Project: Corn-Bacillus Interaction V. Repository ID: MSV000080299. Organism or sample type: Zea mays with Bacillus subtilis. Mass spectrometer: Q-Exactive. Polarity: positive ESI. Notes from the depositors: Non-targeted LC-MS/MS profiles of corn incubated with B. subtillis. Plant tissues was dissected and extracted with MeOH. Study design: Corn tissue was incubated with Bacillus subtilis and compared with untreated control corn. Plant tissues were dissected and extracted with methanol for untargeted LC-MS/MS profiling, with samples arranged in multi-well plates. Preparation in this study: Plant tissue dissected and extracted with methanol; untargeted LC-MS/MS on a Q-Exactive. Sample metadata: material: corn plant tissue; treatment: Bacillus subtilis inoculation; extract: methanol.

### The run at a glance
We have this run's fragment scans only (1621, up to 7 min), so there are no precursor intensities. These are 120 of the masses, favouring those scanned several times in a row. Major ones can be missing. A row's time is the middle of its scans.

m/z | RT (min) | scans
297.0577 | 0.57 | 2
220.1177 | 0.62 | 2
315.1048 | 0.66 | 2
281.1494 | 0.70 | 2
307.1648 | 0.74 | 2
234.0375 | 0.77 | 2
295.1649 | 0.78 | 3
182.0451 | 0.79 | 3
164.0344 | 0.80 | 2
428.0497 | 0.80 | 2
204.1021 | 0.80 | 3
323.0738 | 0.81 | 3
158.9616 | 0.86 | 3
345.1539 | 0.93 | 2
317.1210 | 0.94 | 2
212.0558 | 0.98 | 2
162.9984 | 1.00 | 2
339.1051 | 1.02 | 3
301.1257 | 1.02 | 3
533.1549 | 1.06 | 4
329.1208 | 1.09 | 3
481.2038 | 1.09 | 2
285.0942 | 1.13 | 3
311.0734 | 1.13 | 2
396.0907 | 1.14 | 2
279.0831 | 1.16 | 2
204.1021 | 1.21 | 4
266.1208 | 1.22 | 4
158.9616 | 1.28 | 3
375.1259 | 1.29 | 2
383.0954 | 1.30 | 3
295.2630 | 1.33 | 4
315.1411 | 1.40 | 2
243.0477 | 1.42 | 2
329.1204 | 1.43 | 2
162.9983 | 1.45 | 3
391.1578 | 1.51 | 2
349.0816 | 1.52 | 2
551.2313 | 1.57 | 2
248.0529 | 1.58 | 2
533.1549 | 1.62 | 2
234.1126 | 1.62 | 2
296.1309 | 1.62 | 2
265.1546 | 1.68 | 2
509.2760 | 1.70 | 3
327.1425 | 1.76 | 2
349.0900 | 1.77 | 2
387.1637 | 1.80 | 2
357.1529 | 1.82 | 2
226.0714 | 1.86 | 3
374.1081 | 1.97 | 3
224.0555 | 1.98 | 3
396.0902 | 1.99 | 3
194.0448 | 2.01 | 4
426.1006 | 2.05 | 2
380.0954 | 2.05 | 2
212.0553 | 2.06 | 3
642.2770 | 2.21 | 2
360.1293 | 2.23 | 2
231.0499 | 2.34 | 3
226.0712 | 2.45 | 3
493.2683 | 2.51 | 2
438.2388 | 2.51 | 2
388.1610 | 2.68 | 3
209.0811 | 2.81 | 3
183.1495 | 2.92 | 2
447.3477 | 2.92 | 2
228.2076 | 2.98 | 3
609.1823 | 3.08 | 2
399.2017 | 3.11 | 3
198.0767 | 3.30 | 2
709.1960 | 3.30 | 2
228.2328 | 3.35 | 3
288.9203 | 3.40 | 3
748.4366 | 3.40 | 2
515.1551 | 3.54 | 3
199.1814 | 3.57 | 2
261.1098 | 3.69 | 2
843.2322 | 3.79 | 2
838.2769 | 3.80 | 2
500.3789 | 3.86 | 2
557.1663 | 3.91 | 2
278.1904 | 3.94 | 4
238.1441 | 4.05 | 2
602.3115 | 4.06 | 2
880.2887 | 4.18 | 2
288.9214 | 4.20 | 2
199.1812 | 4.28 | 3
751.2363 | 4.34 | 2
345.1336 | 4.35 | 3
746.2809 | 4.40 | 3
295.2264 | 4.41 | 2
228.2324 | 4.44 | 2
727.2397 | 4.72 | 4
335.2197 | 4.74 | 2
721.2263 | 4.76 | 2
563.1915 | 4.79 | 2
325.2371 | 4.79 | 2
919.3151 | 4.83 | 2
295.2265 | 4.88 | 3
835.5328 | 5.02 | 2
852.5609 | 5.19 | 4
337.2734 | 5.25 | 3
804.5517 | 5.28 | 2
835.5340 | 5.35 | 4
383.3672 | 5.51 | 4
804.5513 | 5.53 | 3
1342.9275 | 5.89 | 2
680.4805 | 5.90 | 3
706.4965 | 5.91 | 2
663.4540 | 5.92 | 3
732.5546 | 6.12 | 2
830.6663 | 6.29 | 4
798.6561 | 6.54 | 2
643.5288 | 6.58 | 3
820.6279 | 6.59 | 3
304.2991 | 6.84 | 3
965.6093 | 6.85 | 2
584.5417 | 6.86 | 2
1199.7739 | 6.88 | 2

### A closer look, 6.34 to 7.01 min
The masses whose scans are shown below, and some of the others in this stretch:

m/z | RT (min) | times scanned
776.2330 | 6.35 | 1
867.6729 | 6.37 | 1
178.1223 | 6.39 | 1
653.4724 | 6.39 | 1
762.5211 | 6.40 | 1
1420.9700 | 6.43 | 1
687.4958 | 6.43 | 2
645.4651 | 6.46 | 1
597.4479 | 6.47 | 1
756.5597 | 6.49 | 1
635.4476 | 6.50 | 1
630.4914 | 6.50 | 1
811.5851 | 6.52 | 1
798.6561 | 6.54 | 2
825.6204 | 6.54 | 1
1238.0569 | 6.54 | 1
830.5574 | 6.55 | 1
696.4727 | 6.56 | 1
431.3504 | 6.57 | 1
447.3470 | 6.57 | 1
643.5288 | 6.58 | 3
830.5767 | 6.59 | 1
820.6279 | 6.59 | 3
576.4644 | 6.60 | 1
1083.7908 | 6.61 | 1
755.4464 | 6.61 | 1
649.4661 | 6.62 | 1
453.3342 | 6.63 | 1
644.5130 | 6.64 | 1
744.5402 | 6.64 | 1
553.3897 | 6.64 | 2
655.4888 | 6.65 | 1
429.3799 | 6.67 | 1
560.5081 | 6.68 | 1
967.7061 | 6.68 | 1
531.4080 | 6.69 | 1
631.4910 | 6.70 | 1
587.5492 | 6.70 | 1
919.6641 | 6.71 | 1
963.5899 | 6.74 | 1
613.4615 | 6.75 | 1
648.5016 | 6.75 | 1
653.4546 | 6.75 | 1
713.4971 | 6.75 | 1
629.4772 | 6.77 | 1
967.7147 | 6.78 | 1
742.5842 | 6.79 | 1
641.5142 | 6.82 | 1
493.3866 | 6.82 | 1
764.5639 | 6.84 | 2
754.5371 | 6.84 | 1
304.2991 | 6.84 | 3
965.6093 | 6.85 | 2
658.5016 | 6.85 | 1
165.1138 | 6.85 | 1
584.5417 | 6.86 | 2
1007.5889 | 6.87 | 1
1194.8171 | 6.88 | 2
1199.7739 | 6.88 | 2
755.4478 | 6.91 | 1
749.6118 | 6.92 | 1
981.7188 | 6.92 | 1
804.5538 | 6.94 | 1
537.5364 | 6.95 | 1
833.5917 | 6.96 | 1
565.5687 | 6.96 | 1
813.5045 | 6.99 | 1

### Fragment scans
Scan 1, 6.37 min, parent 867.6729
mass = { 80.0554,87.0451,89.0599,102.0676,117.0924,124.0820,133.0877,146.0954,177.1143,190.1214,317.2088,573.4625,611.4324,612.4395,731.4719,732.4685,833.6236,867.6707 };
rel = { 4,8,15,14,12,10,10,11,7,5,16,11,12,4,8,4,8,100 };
By mass alone: 89.0599 C4H9O2+. Possible markers: 89.0599 (polyethylene glycol unit).

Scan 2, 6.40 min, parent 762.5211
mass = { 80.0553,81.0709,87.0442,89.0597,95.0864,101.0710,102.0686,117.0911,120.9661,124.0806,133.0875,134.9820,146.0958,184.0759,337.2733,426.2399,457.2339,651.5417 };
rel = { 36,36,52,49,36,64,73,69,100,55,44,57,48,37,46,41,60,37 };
By mass alone: 146.0958 C10H12N+, 117.0911 C6H13O2+, 101.0710 C4H9N2O+, 95.0864 C7H11+, 89.0597 C4H9O2+, 87.0442 C4H7O2+. Possible markers: 89.0597 (polyethylene glycol unit).

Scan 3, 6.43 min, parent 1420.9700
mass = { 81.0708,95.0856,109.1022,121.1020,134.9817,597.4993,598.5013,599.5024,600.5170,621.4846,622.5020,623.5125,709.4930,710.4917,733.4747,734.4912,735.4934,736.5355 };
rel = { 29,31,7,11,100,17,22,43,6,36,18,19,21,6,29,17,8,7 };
By mass alone: 121.1020 C9H13+, 95.0856 C7H11+, 81.0708 C6H9+.

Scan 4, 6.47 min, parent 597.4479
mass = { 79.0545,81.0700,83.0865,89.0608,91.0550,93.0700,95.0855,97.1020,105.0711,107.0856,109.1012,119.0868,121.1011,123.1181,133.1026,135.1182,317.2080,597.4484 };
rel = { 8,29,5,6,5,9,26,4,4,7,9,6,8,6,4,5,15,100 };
Tentative composition C36H62NaO5+.
Assigned peaks:
597.4484: precursor
317.2080: C18H30NaO3+
121.1011: C9H13+
109.1012: C8H13+
107.0856: C8H11+
97.1020: C7H13+
95.0855: C7H11+
93.0700: C7H9+
91.0550: C7H7+
83.0865: C6H11+
81.0700: C6H9+
79.0545: C6H7+
Candidates for C36H62O5 [M+Na]+, with the chance of each:
CCCCCC=CCC=CCCCCCCCC(=O)OOOC(=O)CCCCCCCC=CCC=CCCCCC (27%)
none of these (73%)

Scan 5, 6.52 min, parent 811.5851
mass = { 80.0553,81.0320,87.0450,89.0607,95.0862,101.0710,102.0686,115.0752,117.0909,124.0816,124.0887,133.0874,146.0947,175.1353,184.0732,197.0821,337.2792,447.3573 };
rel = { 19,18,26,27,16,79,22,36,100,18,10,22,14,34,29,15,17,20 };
By mass alone: 101.0710 C4H9N2O+, 95.0862 C7H11+.

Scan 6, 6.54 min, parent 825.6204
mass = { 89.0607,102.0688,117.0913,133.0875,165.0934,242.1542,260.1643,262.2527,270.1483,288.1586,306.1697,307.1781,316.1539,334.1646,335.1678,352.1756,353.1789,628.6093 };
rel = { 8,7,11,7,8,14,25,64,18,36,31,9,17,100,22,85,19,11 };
By mass alone: 117.0913 C6H13O2+.

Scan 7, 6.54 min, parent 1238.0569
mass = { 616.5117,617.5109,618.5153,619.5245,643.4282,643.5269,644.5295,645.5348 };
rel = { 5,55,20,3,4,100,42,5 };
Tentative composition C78H141O10+. Another ion of the same compound would help confirm this. Some main peaks are unassigned, so the spectrum may be mixed.

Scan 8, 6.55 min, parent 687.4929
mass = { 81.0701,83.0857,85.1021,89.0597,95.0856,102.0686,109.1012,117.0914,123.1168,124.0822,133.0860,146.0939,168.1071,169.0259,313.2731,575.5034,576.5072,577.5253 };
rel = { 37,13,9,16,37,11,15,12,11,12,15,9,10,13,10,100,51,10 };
Ion C38H72O8P+, likely [M+H]+ of C38H71O8P; structure open. Class: Glycerophospholipids.
Assigned peaks:
575.5034: C37H67O4+
313.2731: C19H37O3+
169.0259: C4H10O5P+
123.1168: C9H15+
117.0914: C6H13O2+
109.1012: C8H13+
95.0856: C7H11+
85.1021: C6H13+
83.0857: C6H11+
81.0701: C6H9+
Candidates for C38H71O8P [M+H]+, with the chance of each:
CCCCCC=CCC=CCCCCCCCC(=O)OC(COC(=O)CCCCCCCCCCCCCCC)COP(=O)(O)OC (21%)
CCCCCCCC=CCCCCCCCC(=O)OCC(COP(=O)(O)OC)OC(=O)CCCCCCCC=CCCCCCCC (5%)
none of these (74%)

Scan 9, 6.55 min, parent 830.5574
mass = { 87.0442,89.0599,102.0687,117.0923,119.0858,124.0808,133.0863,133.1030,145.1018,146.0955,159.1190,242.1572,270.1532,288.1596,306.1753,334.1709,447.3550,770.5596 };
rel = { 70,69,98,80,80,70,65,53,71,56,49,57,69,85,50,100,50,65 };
By mass alone: 145.1018 C11H13+, 133.0863 C6H13O3+, 119.0858 C9H11+, 89.0599 C4H9O2+, 87.0442 C4H7O2+. Possible markers: 133.0863 (polyethylene glycol unit), 89.0599 (polyethylene glycol unit).

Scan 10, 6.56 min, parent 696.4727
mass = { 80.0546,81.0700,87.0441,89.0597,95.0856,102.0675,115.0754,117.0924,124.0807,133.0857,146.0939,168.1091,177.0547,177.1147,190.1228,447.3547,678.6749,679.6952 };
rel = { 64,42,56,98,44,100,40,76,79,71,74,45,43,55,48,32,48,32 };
By mass alone: 95.0856 C7H11+, 89.0597 C4H9O2+, 87.0441 C4H7O2+, 81.0700 C6H9+. Possible markers: 89.0597 (polyethylene glycol unit).

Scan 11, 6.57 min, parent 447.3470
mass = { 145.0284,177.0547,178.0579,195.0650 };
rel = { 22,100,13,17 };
[M+H]+ of C28H46O4; a weak lead is octadecyl (E)-3-(4-hydroxy-3-methoxyphenyl)prop-2-enoate, CCCCCCCCCCCCCCCCCCOC(=O)C=Cc1ccc(O)c(OC)c1 or something close to it. Class: Cinnamic acids and derivatives.
Assigned peaks:
195.0650: C10H11O4+
177.0547: C10H9O3+
145.0284: C9H5O2+

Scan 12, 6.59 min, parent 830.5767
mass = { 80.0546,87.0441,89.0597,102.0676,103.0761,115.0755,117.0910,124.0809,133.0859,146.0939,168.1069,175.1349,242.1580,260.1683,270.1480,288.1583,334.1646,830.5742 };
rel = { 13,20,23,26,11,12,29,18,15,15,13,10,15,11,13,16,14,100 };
By mass alone: 115.0755 C6H11O2+, 103.0761 C5H11O2+, 89.0597 C4H9O2+, 87.0441 C4H7O2+. Possible markers: 89.0597 (polyethylene glycol unit).

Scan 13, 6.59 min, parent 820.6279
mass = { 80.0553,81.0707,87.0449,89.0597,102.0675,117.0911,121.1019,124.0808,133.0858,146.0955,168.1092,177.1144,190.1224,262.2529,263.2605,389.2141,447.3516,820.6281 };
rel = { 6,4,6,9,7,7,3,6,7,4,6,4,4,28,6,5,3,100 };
Probably HexCer 40:2;O3, C46H87NO9, as [M+Na]+. Another ion of the same compound would help confirm this.
Assigned peaks:
820.6281: precursor
447.3516: C31H45NO+•
389.2141: C17H34NaO8+
262.2529: C18H32N+
190.1224: C12H16NO+
146.0955: C10H12N+
121.1019: C9H13+
117.0911: C6H13O2+
87.0449: C4H7O2+
81.0707: C6H9+

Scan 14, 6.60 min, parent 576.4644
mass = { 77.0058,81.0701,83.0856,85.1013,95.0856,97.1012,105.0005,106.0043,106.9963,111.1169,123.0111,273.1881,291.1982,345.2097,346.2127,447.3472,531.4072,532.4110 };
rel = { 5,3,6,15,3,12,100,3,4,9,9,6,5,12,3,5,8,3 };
Ion C32H66NO5S+, likely [M+NH4]+ of C32H62O5S; structure open.
Assigned peaks:
531.4072: C30H59O5S+ loss of C2H7N
291.1982: C15H31O3S+
273.1881: C15H29O2S+
123.0111: C3H7O3S+
111.1169: C8H15+
105.0005: C3H5O2S+
97.1012: C7H13+
85.1013: C6H13+
83.0856: C6H11+
77.0058: C2H5OS+
Candidates for C32H62O5S [M+NH4]+, with the chance of each:
CCCCCCCCCCCCCCOC(=O)CCS(=O)CCC(=O)OCCCCCCCCCCCC (in silico) (19%)
none of these (81%)

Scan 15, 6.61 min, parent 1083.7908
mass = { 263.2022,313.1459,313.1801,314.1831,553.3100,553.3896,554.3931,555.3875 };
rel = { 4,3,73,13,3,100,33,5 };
Ion formula C60H116NaO10S2+; adduct and structure open. Another ion of the same compound would help confirm this. Some main peaks are unassigned, so the spectrum may be mixed.

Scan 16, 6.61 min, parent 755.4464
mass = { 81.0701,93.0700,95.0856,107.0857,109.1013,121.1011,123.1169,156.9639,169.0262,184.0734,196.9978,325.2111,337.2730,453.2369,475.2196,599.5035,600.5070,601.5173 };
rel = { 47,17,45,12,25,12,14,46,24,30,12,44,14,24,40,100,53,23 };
By mass alone: 123.1169 C9H15+, 121.1011 C9H13+, 109.1013 C8H13+, 107.0857 C8H11+, 95.0856 C7H11+, 93.0700 C7H9+, 81.0701 C6H9+.

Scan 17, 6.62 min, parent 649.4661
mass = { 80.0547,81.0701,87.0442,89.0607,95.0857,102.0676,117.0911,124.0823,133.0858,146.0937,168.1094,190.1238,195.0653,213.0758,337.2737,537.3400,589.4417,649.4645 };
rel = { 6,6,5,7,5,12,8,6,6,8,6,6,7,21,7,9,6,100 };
Ion C36H66NaO8+, likely [M+Na]+ of C36H66O8; structure open. Class: Carboxylic acids and derivatives. This scan alone may not settle the call.
Assigned peaks:
649.4645: precursor
589.4417: C34H62NaO6+ loss of C2H4O2
537.3400: C28H50NaO8+
337.2737: C21H37O3+
213.0758: C10H13O5+
195.0653: C10H11O4+
117.0911: C6H13O2+
95.0857: C7H11+
87.0442: C4H7O2+
81.0701: C6H9+

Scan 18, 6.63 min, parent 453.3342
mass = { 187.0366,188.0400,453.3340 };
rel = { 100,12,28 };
Tentative composition C28H46NaO3+. Another ion of the same compound would help confirm this.
Assigned peaks:
453.3340: precursor
187.0366: C9H8NaO3+

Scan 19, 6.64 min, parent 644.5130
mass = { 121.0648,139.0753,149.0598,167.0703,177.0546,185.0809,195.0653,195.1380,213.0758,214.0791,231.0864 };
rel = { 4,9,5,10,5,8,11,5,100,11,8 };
Appears at about the same time as scan 17, and together they fit one molecule, C36H66O8, as [M+Na]+ there and [M+NH4]+ here. The ion is then C36H70NO8+.
Assigned peaks:
231.0864: C10H15O6+
213.0758: C10H13O5+
195.1380: C12H19O2+
195.0653: C10H11O4+
185.0809: C9H13O4+
177.0546: C10H9O3+
167.0703: C9H11O3+
149.0598: C9H9O2+
139.0753: C8H11O2+

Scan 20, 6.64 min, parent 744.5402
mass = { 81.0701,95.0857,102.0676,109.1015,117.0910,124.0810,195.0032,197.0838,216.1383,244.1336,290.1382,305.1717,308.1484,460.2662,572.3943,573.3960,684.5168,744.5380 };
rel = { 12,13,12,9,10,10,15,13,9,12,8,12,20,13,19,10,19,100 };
Neutral losses: C2H4O2 to 684.5168. By mass alone: 109.1015 C8H13+, 95.0857 C7H11+, 81.0701 C6H9+.

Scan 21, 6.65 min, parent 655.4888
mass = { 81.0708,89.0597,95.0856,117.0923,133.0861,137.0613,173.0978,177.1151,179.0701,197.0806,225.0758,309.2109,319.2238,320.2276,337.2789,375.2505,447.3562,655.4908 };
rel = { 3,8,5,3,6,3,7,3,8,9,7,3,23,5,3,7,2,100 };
Tentative composition C39H68NaO6+. This scan alone may not settle the call.
Assigned peaks:
655.4908: precursor
375.2505: C21H36NaO4+
319.2238: C18H32NaO3+
225.0758: C11H13O5+
197.0806: C10H13O4+
179.0701: C10H11O3+
95.0856: C7H11+
81.0708: C6H9+

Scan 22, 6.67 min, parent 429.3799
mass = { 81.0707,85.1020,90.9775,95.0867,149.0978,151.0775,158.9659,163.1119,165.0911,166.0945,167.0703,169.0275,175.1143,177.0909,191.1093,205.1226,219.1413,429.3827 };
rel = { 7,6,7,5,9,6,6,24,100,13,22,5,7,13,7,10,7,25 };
Tentative formulas, best first: C23H49N4O3+, score 0.13. By mass alone: 163.1119 C11H15O+, 85.1020 C6H13+, 81.0707 C6H9+.

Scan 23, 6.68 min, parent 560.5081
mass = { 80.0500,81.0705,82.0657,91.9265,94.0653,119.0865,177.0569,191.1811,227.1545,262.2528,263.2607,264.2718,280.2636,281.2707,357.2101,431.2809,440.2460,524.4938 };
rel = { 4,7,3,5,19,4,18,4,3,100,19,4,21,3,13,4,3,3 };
Ion C36H66NO3+, likely [M+H]+ of C36H65NO3; structure open.
Assigned peaks:
280.2636: C18H34NO+
262.2528: C18H32N+
94.0653: C6H8N+
81.0705: C6H9+

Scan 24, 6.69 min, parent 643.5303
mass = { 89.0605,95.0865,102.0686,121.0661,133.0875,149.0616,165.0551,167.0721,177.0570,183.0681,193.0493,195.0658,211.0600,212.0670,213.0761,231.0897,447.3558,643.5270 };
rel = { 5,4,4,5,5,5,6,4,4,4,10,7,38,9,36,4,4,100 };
By mass alone: 89.0605 C4H9O2+.

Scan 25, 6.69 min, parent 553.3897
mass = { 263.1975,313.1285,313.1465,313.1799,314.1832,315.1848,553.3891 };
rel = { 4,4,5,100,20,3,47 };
Ion C30H58NaO5S+, likely [M+Na]+ of C30H58O5S; structure open.
Assigned peaks:
553.3891: precursor
313.1799: C15H30NaO3S+
263.1975: C15H28NaO2+
Candidates for C30H58O5S [M+Na]+, with the chance of each:
Didodecyl 3,3'-sulphinylbispropionate, CCCCCCCCCCCCOC(=O)CC[S+]([O-])CCC(=O)OCCCCCCCCCCCC (37%)
none of these (63%)

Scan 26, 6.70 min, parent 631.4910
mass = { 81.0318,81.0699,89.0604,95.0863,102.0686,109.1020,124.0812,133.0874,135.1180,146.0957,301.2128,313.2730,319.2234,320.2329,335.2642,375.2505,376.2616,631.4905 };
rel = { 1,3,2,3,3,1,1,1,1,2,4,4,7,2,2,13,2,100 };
Tentative composition C37H68NaO6+.
Assigned peaks:
631.4905: precursor
375.2505: C21H36NaO4+
319.2234: C18H32NaO3+
313.2730: C19H37O3+
301.2128: C18H30NaO2+
109.1020: C8H13+
95.0863: C7H11+
81.0699: C6H9+
81.0318: C3H6NaO+

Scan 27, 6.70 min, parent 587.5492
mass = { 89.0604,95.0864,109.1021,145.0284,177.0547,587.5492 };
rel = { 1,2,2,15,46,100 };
Tentative composition C36H72N2NaO2+. Another ion of the same compound would help confirm this.

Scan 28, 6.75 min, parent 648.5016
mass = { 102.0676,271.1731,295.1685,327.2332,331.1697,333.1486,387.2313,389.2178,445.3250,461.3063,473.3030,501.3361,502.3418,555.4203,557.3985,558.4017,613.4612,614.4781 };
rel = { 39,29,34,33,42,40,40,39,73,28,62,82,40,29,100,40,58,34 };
Unknown.

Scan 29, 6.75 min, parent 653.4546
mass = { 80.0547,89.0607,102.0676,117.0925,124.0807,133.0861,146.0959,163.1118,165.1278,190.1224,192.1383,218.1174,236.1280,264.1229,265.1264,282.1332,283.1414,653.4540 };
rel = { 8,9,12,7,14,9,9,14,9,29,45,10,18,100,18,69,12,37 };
By mass alone: 165.1278 C11H17O+, 163.1118 C11H15O+, 146.0959 C10H12N+, 133.0861 C6H13O3+.

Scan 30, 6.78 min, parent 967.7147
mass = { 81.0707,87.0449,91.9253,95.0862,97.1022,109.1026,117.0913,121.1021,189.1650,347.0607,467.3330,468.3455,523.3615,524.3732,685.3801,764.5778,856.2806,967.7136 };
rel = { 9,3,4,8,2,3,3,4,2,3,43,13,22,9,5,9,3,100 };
By mass alone: 117.0913 C6H13O2+, 95.0862 C7H11+, 87.0449 C4H7O2+, 81.0707 C6H9+.

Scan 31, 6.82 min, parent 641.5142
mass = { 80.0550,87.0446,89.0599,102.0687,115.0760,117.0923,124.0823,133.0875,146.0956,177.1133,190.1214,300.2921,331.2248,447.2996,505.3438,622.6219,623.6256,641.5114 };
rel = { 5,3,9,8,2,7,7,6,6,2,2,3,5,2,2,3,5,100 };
Tentative composition C39H70NaO5+. Another ion of the same compound would help confirm this.

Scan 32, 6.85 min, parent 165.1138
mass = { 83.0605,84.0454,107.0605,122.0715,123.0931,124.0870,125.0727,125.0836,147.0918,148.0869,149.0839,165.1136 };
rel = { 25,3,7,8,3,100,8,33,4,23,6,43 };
Tentative composition C8H13N4+. This spectrum alone may not be enough to confirm it.
Assigned peaks:
165.1136: precursor
148.0869: C8H10N3+ loss of NH3
124.0870: C6H10N3+ loss of C2H3N
122.0715: C6H8N3+ loss of C2H5N
107.0605: C6H7N2+ loss of C2H6N2
83.0605: C4H7N2+ loss of C4H6N2

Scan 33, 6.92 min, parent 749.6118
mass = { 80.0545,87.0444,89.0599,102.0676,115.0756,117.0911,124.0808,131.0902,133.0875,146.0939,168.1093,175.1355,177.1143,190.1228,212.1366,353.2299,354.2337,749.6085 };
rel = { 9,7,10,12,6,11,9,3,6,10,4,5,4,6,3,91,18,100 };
By mass alone: 117.0911 C6H13O2+, 115.0756 C6H11O2+, 89.0599 C4H9O2+, 87.0444 C4H7O2+.

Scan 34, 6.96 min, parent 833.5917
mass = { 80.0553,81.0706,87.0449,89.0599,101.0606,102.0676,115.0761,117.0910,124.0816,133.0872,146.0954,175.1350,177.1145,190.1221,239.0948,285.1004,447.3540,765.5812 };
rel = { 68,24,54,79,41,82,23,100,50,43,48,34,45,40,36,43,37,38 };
By mass alone: 115.0761 C6H11O2+, 89.0599 C4H9O2+, 87.0449 C4H7O2+, 81.0706 C6H9+. Possible markers: 89.0599 (polyethylene glycol unit).

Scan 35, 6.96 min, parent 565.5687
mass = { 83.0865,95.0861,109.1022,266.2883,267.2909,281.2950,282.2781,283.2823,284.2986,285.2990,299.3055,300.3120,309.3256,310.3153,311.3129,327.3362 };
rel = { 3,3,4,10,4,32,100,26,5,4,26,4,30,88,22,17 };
[M+H]+ of C36H72N2O2; probably N-[2-(hexadecanoylamino)ethyl]octadecanamide, CCCCCCCCCCCCCCCCCC(=O)NCCNC(=O)CCCCCCCCCCCCCCC or a near isomer. Class: Fatty Acyls.
Assigned peaks:
327.3362: C20H43N2O+
309.3256: C20H41N2+
299.3055: C18H39N2O+
282.2781: C18H36NO+
281.2950: C18H37N2+

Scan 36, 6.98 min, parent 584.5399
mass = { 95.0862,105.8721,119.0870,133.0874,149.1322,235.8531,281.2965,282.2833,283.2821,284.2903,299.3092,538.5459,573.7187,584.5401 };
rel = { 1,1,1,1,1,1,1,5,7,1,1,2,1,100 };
By mass alone: 149.1322 C11H17+, 95.0862 C7H11+.

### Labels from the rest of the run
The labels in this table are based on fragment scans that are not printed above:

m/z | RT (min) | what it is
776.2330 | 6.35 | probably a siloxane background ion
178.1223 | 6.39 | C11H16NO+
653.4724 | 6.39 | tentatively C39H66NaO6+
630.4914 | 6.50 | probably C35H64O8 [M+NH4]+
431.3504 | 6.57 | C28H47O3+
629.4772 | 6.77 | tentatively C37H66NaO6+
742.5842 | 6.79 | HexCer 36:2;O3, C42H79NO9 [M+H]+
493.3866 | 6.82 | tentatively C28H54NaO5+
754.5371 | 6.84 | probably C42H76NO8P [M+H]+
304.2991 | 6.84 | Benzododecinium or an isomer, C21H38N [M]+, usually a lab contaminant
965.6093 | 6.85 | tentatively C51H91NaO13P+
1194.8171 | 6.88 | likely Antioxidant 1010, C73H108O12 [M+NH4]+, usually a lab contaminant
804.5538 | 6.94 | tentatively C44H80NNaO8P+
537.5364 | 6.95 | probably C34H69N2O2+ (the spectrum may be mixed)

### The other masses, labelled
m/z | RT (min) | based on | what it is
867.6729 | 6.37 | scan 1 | unlabelled
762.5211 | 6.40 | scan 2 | unlabelled
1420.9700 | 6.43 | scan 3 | unlabelled
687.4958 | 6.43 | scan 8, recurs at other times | probably C38H71O8P [M+H]+ (perhaps background, or a peak's tail)
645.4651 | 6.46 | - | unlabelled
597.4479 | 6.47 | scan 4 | tentatively C36H62NaO5+
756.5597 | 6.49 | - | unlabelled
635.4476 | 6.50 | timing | probably [M+Na]+ of the molecule that gives 630.4914 (C35H64O8)
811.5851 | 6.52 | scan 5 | unlabelled
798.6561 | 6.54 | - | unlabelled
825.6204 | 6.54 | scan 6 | unlabelled
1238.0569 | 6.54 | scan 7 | tentatively C78H141O10+ (the spectrum may be mixed)
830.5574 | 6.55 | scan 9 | unlabelled
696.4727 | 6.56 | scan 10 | unlabelled
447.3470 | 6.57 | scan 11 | tentatively octadecyl (E)-3-(4-hydroxy-3-methoxyphenyl)prop-2-enoate or an isomer, C28H46O4 [M+H]+
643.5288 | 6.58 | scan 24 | unlabelled
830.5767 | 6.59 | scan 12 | unlabelled
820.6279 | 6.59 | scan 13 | likely HexCer 40:2;O3, C46H87NO9 [M+Na]+
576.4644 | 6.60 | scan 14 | probably C32H62O5S [M+NH4]+
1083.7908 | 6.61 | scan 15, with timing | probably [2M+Na]+ of the molecule that gives 553.3897 (C30H58O5S)
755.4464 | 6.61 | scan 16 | unlabelled
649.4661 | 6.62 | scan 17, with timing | probably [M+Na]+ of the molecule that gives 644.5130 (C36H66O8)
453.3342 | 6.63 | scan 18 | tentatively C28H46NaO3+
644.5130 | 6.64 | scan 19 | probably C36H66O8 [M+NH4]+
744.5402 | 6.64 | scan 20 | unlabelled
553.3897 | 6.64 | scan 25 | probably C30H58O5S [M+Na]+
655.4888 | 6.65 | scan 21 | tentatively C39H68NaO6+
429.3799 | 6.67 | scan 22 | unlabelled
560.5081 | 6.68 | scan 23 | probably C36H65NO3 [M+H]+
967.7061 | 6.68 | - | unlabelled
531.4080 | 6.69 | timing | probably [M+H]+ of the molecule that gives 553.3897 (C30H58O5S)
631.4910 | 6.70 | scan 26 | tentatively C37H68NaO6+
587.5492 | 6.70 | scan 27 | tentatively C36H72N2NaO2+
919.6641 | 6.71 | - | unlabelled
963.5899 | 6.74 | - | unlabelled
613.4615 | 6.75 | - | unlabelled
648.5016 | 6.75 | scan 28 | unlabelled
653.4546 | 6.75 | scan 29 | unlabelled
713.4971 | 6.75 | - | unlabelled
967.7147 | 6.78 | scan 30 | unlabelled
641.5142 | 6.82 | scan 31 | tentatively C39H70NaO5+
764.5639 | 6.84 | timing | probably [M+Na]+ of the molecule that gives 742.5842 (HexCer 36:2;O3)
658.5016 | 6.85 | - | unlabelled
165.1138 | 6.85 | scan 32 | tentatively C8H13N4+
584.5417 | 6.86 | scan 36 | unlabelled
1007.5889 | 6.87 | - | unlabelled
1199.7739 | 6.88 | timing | probably [M+Na]+ of the molecule that gives 1194.8171 (likely Antioxidant 1010), usually a lab contaminant
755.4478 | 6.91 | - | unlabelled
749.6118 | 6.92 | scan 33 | unlabelled
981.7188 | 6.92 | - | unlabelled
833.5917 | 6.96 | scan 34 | unlabelled
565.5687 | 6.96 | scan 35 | likely N-[2-(hexadecanoylamino)ethyl]octadecanamide or an isomer, C36H72N2O2 [M+H]+, usually a lab contaminant
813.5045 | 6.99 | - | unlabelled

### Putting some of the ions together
- At 6.50 min, 2 masses probably come from one molecule, C35H64O8: 630.4914 [M+NH4]+ and 635.4476 [M+Na]+.
- At 6.64 min, 2 masses probably come from one molecule, C36H66O8: 644.5130 [M+NH4]+ and 649.4661 [M+Na]+.
- At 6.64 min, 3 masses probably come from one molecule, C30H58O5S: 553.3897 [M+Na]+, 531.4080 [M+H]+ and 1083.7908 [2M+Na]+.
- At 6.79 min, 2 masses probably come from one molecule, HexCer 36:2;O3 (C42H79NO9): 742.5842 [M+H]+ and 764.5639 [M+Na]+.
- At 6.88 min, 2 masses probably come from one molecule, likely Antioxidant 1010 (C73H108O12), usually a lab contaminant: 1194.8171 [M+NH4]+ and 1199.7739 [M+Na]+.